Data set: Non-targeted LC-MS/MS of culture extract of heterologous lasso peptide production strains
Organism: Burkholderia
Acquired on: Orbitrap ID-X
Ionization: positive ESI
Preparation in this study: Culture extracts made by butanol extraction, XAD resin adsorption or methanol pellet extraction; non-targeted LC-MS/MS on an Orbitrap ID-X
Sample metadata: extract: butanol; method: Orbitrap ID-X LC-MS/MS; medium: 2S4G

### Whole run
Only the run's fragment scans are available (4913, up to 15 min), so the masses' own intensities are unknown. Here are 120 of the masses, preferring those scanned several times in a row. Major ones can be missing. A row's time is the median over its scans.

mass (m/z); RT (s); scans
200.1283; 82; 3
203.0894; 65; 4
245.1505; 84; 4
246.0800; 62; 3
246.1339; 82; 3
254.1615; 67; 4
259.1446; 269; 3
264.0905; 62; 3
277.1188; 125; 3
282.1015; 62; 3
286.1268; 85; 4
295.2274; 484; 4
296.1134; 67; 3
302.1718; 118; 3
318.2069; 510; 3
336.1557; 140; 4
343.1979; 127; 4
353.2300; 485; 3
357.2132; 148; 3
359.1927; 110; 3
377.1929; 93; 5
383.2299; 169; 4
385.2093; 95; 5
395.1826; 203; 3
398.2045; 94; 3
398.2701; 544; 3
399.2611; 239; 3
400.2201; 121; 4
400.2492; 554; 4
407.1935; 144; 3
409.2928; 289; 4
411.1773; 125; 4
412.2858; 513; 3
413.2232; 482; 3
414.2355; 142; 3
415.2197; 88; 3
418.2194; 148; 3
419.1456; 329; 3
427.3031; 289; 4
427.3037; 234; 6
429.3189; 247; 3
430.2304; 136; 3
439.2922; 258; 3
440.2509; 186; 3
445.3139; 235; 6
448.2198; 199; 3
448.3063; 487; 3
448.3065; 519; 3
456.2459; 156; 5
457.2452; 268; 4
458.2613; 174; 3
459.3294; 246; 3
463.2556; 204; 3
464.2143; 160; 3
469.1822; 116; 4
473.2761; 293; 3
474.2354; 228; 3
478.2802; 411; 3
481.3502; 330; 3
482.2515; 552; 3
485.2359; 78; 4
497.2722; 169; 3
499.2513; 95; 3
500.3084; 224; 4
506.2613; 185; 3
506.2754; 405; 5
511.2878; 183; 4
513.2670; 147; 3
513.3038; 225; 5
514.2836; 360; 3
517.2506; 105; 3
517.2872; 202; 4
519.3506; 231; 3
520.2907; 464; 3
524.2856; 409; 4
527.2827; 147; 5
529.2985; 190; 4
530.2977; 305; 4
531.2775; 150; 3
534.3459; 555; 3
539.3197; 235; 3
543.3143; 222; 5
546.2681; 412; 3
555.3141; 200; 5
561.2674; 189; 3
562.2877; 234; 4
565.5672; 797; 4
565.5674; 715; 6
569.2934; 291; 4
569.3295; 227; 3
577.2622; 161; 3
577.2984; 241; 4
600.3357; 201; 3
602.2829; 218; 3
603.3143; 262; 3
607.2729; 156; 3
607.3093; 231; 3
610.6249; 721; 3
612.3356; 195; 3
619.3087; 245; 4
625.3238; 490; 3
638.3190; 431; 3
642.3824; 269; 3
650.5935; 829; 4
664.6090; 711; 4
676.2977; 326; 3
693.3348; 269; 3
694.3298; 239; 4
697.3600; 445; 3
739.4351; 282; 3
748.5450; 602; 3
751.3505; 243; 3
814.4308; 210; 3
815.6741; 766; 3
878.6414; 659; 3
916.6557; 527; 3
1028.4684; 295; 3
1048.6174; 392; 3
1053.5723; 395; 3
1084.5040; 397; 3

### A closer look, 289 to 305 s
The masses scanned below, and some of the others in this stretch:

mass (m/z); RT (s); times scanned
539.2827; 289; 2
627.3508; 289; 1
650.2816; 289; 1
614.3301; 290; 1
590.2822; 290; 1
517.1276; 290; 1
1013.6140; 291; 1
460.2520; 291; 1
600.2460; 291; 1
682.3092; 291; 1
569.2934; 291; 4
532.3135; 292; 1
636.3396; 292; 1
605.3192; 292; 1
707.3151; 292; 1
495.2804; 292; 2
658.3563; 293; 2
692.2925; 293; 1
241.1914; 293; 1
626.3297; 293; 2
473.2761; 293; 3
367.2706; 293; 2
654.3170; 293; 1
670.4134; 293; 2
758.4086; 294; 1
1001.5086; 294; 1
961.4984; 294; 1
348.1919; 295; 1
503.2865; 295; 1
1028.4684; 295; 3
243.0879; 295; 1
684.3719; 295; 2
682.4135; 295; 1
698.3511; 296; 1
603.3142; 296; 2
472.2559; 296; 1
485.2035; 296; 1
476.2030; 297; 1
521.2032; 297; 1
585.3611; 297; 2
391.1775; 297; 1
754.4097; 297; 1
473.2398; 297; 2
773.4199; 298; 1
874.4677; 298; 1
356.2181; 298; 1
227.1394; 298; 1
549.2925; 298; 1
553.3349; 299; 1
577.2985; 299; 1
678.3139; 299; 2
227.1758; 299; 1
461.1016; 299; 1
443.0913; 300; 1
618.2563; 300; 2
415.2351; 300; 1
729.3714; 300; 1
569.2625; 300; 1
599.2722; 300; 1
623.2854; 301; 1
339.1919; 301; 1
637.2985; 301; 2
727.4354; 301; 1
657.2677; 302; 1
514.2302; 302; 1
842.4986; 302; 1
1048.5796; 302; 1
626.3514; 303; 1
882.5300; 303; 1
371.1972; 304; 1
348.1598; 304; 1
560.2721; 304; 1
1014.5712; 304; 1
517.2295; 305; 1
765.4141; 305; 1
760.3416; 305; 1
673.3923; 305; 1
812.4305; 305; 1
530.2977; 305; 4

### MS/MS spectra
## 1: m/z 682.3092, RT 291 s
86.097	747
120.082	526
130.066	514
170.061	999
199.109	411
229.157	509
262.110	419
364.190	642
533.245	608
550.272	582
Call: By mass alone: 86.097 C5H12N+. Formula: undetermined. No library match.

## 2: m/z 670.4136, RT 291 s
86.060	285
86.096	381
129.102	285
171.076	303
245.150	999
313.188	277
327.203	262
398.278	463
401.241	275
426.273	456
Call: Ion formula probably C31H56N7O9+. Another ion of the same compound would help confirm this.

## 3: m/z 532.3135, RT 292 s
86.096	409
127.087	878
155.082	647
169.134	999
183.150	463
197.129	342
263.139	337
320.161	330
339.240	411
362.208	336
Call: Assigned product ions: 169.134 C9H17N2O+, 155.082 C7H11N2O2+, 127.087 C6H11N2O+. C27H42N5O6+; most likely C27H41N5O6 as [M+H]+. No structure assigned. Likely class: Polypeptides.

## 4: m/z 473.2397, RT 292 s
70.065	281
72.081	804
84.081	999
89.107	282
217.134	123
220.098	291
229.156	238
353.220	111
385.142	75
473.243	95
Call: C24H33N4O6+; most likely C24H32N4O6 as [M+H]+. No structure assigned.
Ranked candidates for C24H32N4O6 [M+H]+:
16% NCCCCNC(=O)C(CCCCNC(=O)c1ccccc1O)NC(=O)c1cccc(O)c1O (in silico)
5% NCCCCNC(=O)C(CCCCNC(=O)c1cccc(O)c1O)NC(=O)c1ccccc1O (in silico)
79% not listed

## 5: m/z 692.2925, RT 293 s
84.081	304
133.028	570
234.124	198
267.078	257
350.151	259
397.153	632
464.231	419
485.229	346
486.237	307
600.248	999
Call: By mass alone: 84.081 C5H10N+. Candidate ion formulas, none certain: C38H43N3NaO8+, score 0.12. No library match.

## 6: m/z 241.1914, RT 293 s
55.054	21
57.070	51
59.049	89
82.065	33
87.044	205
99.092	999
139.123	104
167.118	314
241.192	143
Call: Fragments: 167.118 C9H15N2O+, 99.092 C5H11N2+, 87.044 C4H7O2+. C13H25N2O2+; most likely C13H24N2O2 as [M+H]+. No structure assigned.

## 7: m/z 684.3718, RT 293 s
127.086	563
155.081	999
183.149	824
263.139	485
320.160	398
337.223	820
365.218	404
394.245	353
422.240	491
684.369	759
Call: Peaks explained: 422.240 C20H32N5O5+, 320.160 C16H22N3O4+, 263.139 C14H19N2O3+, 183.149 C10H19N2O+, 155.081 C7H11N2O2+, 127.086 C6H11N2O+. C34H50N7O8+; most likely C34H49N7O8 as [M+H]+. No structure assigned. Likely class: Polypeptides.
Ranked candidates for C34H49N7O8 [M+H]+:
6% CC(C)CC(NC(=O)C1CCCN1C(=O)CNC(=O)C1CCCN1)C(=O)NCC(=O)N1CCCC1C(=O)NC(Cc1ccccc1)C(=O)O (in silico)
6% CCC(C)C(NC(=O)C1CCCN1C(=O)CNC(=O)C1CCCN1)C(=O)NCC(=O)N1CCCC1C(=O)NC(Cc1ccccc1)C(=O)O (in silico)
88% not listed

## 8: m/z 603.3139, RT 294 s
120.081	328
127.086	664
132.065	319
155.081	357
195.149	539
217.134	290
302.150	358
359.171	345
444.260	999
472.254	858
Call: Fragment formulas: 472.254 C24H34N5O5+, 127.086 C6H11N2O+. C29H43N6O8+; most likely C29H42N6O8 as [M+H]+. No structure assigned.

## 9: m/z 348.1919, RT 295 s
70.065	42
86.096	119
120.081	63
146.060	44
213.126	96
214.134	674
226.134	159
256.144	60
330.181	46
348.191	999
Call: Ion formula probably C18H26N3O4+. Another ion of the same compound would help confirm this.

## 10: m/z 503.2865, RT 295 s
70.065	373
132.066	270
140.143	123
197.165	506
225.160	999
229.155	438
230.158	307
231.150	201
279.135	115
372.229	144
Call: Fragment formulas: 231.150 C14H19N2O+, 229.155 C11H21N2O3+, 225.160 C12H21N2O2+, 197.165 C11H21N2O+, 132.066 C5H10NO3+, 70.065 C4H8N+. C26H39N4O6+; most likely C26H38N4O6 as [M+H]+. No structure assigned.

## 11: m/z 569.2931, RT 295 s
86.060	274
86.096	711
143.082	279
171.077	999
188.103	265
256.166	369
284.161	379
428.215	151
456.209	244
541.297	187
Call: Assigned product ions: 284.161 C13H22N3O4+, 171.077 C7H11N2O3+, 86.096 C5H12N+. C25H41N6O9+; most likely C25H40N6O9 as [M+H]+. No structure assigned.

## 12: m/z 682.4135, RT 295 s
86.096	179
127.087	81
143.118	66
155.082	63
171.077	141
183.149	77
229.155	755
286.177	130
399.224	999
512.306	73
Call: Fragment formulas: 399.224 C18H31N4O6+, 229.155 C11H21N2O3+, 171.077 C7H11N2O3+, 86.096 C5H12N+. C32H56N7O9+; most likely C32H55N7O9 as [M+H]+. No structure assigned.

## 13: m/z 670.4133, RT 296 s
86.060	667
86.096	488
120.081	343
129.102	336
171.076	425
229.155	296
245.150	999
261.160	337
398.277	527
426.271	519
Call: By mass alone: 171.076 C7H11N2O3+, 129.102 C6H13N2O+, 120.081 C8H10N+, 86.096 C5H12N+, 86.060 C4H8NO+. Candidate ion formulas, none certain: C31H56N7O9+, score 0.09. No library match.

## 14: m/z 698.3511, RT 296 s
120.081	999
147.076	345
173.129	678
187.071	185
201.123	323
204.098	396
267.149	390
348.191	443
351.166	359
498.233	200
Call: By mass alone: 173.129 C8H17N2O2+, 147.076 C5H11N2O3+, 120.081 C8H10N+. Formula: undetermined. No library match.

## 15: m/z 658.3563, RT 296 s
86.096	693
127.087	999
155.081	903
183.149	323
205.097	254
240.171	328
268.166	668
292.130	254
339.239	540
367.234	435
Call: Fragment formulas: 268.166 C13H22N3O3+, 155.081 C7H11N2O2+, 127.087 C6H11N2O+, 86.096 C5H12N+. C32H48N7O8+; most likely C32H47N7O8 as [M+H]+. No structure assigned. Likely class: Polypeptides.

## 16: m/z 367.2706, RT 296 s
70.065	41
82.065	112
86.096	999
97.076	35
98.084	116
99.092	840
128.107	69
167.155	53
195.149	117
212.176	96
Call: Candidate ion formulas, none certain: C19H35N4O3+, score 0.75. Top candidate: [M+H]+ of C19H34N4O3. If C19H35N4O3+: fragment formulas: 99.092 C5H11N2+, 86.096 C5H12N+. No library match.

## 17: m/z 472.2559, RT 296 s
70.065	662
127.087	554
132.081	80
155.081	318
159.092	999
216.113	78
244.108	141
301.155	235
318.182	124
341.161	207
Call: Assigned ions: 341.161 C18H21N4O3+, 301.155 C17H21N2O3+, 159.092 C10H11N2+, 155.081 C7H11N2O2+, 127.087 C6H11N2O+, 70.065 C4H8N+. Tentatively CC(C)CC(NC(=O)C(Cc1c[nH]c2ccccc12)NC(=O)C1CCCN1C(=O)CN)C(=O)O or a related isomer (C24H33N5O5, [M+H]+).
Ranked candidates for C24H33N5O5 [M+H]+:
6% CC(C)CC(NC(=O)C(Cc1c[nH]c2ccccc12)NC(=O)C1CCCN1C(=O)CN)C(=O)O
4% CCC(C)C(NC(=O)C(Cc1c[nH]c2ccccc12)NC(=O)C1CCCN1C(=O)CN)C(=O)O (in silico)
90% not listed

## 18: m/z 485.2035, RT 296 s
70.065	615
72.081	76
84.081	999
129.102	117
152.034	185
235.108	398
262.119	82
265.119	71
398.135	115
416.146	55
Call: Assigned product ions: 84.081 C5H10N+, 70.065 C4H8N+. Ion formula probably C24H29N4O7+.

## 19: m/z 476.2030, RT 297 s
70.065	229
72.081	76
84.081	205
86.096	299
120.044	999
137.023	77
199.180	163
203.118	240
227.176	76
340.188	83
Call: Candidate ion formulas, none certain: C23H30N3O8+, score 0.72. Top candidate: [M+H]+ of C23H29N3O8. If C23H30N3O8+: peaks explained: 203.118 C12H15N2O+, 120.044 C7H6NO+, 86.096 C5H12N+. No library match.

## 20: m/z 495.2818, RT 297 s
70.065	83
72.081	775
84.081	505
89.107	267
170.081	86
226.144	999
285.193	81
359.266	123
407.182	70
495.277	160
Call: By mass alone: 170.081 C8H12NO3+, 89.107 C4H13N2+, 84.081 C5H10N+, 72.081 C4H10N+, 70.065 C4H8N+. Candidate ion formulas, none certain: C24H39N4O7+, score 0.32. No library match.

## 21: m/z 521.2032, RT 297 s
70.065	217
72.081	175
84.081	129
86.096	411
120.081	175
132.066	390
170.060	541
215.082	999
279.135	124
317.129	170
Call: By mass alone: 132.066 C5H10NO3+, 120.081 C8H10N+, 86.096 C5H12N+, 72.081 C4H10N+, 70.065 C4H8N+. Candidate ion formulas, none certain: C27H29N4O7+, score 0.19. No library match.

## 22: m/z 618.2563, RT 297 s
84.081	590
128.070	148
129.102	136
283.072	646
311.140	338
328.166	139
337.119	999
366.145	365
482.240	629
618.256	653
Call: By mass alone: 129.102 C6H13N2O+, 128.070 C6H10NO2+, 84.081 C5H10N+. Candidate ion formulas, none certain: C32H36N5O8+, score 0.34. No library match.

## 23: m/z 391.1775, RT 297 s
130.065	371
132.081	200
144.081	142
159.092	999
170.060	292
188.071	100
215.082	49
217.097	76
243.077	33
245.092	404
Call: Marker ions: 159.092 tryptophan immonium, 130.065 indolylmethyl (quinolinium). Putatively H-trp-trp-oh (C22H22N4O3, [M+H]+): NC(Cc1c[nH]c2ccccc12)C(=O)NC(Cc1c[nH]c2ccccc12)C(=O)O

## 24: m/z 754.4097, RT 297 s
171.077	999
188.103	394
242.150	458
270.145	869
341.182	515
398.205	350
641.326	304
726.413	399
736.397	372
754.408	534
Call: Mass differences fit H2O to 736.397, CO to 726.413. By mass alone: 171.077 C7H11N2O3+. Candidate ion formulas, none certain: C33H56N9O11+, score 0.16. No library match.

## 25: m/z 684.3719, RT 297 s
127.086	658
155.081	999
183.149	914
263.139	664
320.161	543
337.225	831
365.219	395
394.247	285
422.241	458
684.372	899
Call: Peaks explained: 183.149 C10H19N2O+, 155.081 C7H11N2O2+. C34H50N7O8+; most likely C34H49N7O8 as [M+H]+. No structure assigned.
Ranked candidates for C34H49N7O8 [M+H]+:
6% CC(C)CC(NC(=O)C1CCCN1C(=O)CNC(=O)C1CCCN1)C(=O)NCC(=O)N1CCCC1C(=O)NC(Cc1ccccc1)C(=O)O (in silico)
6% CCC(C)C(NC(=O)C1CCCN1C(=O)CNC(=O)C1CCCN1)C(=O)NCC(=O)N1CCCC1C(=O)NC(Cc1ccccc1)C(=O)O (in silico)
88% not listed

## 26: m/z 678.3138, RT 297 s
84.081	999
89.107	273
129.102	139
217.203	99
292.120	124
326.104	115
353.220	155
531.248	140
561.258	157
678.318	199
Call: Fragments: 89.107 C4H13N2+, 84.081 C5H10N+. Ion formula probably C35H44N5O9+.

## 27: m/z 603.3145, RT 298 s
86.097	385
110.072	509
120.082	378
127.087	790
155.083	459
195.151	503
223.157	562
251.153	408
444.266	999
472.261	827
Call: Peaks explained: 444.266 C28H34N3O2+, 127.087 C6H11N2O+, 110.072 C5H8N3+. C29H43N6O8+; most likely C29H42N6O8 as [M+H]+. No structure assigned.

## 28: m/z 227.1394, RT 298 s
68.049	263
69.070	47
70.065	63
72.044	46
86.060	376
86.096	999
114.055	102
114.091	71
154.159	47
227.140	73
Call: Fragment formulas: 86.096 C5H12N+, 86.060 C4H8NO+, 68.049 C4H6N+. [M+H]+ of C11H18N2O3. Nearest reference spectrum cyclo(L-Leu-L-4-Hyp), CC(C)CC1NC(=O)C2CC(O)CN2C1=O; the fit is partial, so an isomer is as likely.

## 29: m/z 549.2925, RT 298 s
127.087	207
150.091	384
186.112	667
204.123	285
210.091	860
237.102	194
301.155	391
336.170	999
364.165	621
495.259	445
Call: Mass differences fit 3 H2O to 495.259. By mass alone: 150.091 C9H12NO+, 127.087 C6H11N2O+. Formula: undetermined. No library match.

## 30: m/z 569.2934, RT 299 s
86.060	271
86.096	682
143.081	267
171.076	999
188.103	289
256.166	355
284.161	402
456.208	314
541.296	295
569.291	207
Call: Peaks explained: 284.161 C13H22N3O4+, 256.166 C12H22N3O3+, 171.076 C7H11N2O3+, 86.096 C5H12N+. C25H41N6O9+; most likely C25H40N6O9 as [M+H]+. No structure assigned.

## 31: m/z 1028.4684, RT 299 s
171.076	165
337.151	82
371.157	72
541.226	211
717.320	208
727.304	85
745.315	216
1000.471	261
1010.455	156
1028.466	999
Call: Mass differences fit H2O to 1010.455, CO to 1000.471. By mass alone: 171.076 C7H11N2O3+. Formula: undetermined. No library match.

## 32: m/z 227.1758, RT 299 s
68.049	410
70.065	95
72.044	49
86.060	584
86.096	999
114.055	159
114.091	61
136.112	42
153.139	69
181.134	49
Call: Assigned ions: 86.096 C5H12N+, 86.060 C4H8NO+, 68.049 C4H6N+. Composition C12H23N2O2+; not identified further.

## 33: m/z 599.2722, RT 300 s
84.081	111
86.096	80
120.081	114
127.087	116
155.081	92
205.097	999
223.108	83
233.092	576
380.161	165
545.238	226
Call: By mass alone: 155.081 C7H11N2O2+, 127.087 C6H11N2O+, 120.081 C8H10N+, 86.096 C5H12N+, 84.081 C5H10N+. Candidate ion formulas, none certain: C30H39N4O9+, score 0.12. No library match.

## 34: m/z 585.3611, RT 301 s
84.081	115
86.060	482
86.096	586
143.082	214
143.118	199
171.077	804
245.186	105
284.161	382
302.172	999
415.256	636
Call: Assigned ions: 302.172 C13H24N3O5+, 171.077 C7H11N2O3+. C27H49N6O8+; most likely C27H48N6O8 as [M+H]+. No structure assigned.

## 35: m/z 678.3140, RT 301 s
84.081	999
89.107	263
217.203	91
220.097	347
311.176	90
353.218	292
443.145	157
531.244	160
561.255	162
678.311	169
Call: Fragments: 561.255 C27H37N4O9+, 220.097 C12H14NO3+, 89.107 C4H13N2+, 84.081 C5H10N+. Ion formula probably C35H44N5O9+.

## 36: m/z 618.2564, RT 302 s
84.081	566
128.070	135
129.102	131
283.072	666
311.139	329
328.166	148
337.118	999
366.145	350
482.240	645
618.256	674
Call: By mass alone: 84.081 C5H10N+. Formula: undetermined. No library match.

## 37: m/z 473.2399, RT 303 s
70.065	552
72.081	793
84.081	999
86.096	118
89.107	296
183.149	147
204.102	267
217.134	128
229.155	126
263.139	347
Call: Fragments: 263.139 C14H19N2O3+, 84.081 C5H10N+, 72.081 C4H10N+, 70.065 C4H8N+. C24H33N4O6+; most likely C24H32N4O6 as [M+H]+. No structure assigned.
Ranked candidates for C24H32N4O6 [M+H]+:
16% NCCCCNC(=O)C(CCCCNC(=O)c1ccccc1O)NC(=O)c1cccc(O)c1O (in silico)
5% NCCCCNC(=O)C(CCCCNC(=O)c1cccc(O)c1O)NC(=O)c1ccccc1O (in silico)
79% not listed

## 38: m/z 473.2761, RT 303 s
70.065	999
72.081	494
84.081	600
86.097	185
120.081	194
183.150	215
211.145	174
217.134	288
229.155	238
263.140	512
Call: Assigned product ions: 263.140 C14H19N2O3+, 84.081 C5H10N+, 72.081 C4H10N+, 70.065 C4H8N+. C25H37N4O5+; most likely C25H36N4O5 as [M+H]+. No structure assigned. Likely class: Polypeptides.
Ranked candidates for C25H36N4O5 [M+H]+:
12% CCC(C)C(N)C(=O)N1CCCC1C(=O)N1CCCC1C(=O)NC(Cc1ccccc1)C(=O)O (in silico)
6% CC(C)CC(N)C(=O)N1CCCC1C(=O)N1CCCC1C(=O)NC(Cc1ccccc1)C(=O)O (in silico)
82% not listed

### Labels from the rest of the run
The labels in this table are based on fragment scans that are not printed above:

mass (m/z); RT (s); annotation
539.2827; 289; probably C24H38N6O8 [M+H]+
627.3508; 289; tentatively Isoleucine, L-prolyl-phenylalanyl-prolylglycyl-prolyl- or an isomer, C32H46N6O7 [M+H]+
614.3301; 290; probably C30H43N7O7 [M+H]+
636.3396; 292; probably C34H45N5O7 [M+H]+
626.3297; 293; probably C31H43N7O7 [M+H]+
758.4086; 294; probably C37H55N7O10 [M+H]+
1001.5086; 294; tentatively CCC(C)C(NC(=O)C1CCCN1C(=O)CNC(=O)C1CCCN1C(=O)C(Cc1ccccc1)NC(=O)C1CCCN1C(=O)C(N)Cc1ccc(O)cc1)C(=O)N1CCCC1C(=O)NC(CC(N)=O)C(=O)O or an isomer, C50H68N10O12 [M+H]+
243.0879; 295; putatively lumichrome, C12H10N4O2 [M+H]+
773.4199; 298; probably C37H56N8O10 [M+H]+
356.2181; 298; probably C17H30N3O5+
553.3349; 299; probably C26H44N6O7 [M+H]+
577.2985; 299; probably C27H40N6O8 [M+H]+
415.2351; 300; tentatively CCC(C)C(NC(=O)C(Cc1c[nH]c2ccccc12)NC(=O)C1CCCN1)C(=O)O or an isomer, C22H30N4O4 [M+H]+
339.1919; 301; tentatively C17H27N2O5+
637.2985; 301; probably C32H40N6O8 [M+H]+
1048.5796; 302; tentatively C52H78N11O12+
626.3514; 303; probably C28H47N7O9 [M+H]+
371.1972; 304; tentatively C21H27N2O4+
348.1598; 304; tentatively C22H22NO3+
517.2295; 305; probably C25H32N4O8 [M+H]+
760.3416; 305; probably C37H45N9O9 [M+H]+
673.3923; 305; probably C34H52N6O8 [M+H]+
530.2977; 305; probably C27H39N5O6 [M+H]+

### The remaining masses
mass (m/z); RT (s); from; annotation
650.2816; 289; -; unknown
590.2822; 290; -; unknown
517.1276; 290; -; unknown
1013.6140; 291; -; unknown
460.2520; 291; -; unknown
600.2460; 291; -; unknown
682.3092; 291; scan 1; unknown
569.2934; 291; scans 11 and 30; probably C25H40N6O9 [M+H]+
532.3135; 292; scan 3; probably C27H41N5O6 [M+H]+
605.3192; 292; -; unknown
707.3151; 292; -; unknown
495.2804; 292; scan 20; unknown
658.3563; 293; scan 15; probably C32H47N7O8 [M+H]+
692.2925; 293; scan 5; unknown
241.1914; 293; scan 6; probably C13H24N2O2 [M+H]+
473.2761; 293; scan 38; probably C25H36N4O5 [M+H]+
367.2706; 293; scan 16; unknown
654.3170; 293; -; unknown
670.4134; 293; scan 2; tentatively C31H56N7O9+
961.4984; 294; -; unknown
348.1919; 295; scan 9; tentatively C18H26N3O4+
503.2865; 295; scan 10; probably C26H38N4O6 [M+H]+
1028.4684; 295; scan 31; unknown
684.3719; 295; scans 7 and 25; probably C34H49N7O8 [M+H]+
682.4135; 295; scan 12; probably C32H55N7O9 [M+H]+
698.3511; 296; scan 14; unknown
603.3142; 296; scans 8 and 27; probably C29H42N6O8 [M+H]+
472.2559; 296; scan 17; tentatively CC(C)CC(NC(=O)C(Cc1c[nH]c2ccccc12)NC(=O)C1CCCN1C(=O)CN)C(=O)O or an isomer, C24H33N5O5 [M+H]+
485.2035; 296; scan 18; tentatively C24H29N4O7+
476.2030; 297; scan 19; unknown
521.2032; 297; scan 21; unknown
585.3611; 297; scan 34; probably C27H48N6O8 [M+H]+
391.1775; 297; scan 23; putatively H-trp-trp-oh, C22H22N4O3 [M+H]+
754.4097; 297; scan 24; unknown
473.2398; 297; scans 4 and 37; probably C24H32N4O6 [M+H]+
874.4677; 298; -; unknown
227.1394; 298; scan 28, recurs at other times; tentatively cyclo(L-Leu-L-4-Hyp) or an isomer, C11H18N2O3 [M+H]+ (perhaps background, or a peak's tail)
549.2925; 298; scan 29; unknown
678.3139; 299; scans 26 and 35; tentatively C35H44N5O9+
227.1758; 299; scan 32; C12H23N2O2+
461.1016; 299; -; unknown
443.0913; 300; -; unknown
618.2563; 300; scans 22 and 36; unknown
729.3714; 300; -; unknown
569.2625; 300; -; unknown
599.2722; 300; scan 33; unknown
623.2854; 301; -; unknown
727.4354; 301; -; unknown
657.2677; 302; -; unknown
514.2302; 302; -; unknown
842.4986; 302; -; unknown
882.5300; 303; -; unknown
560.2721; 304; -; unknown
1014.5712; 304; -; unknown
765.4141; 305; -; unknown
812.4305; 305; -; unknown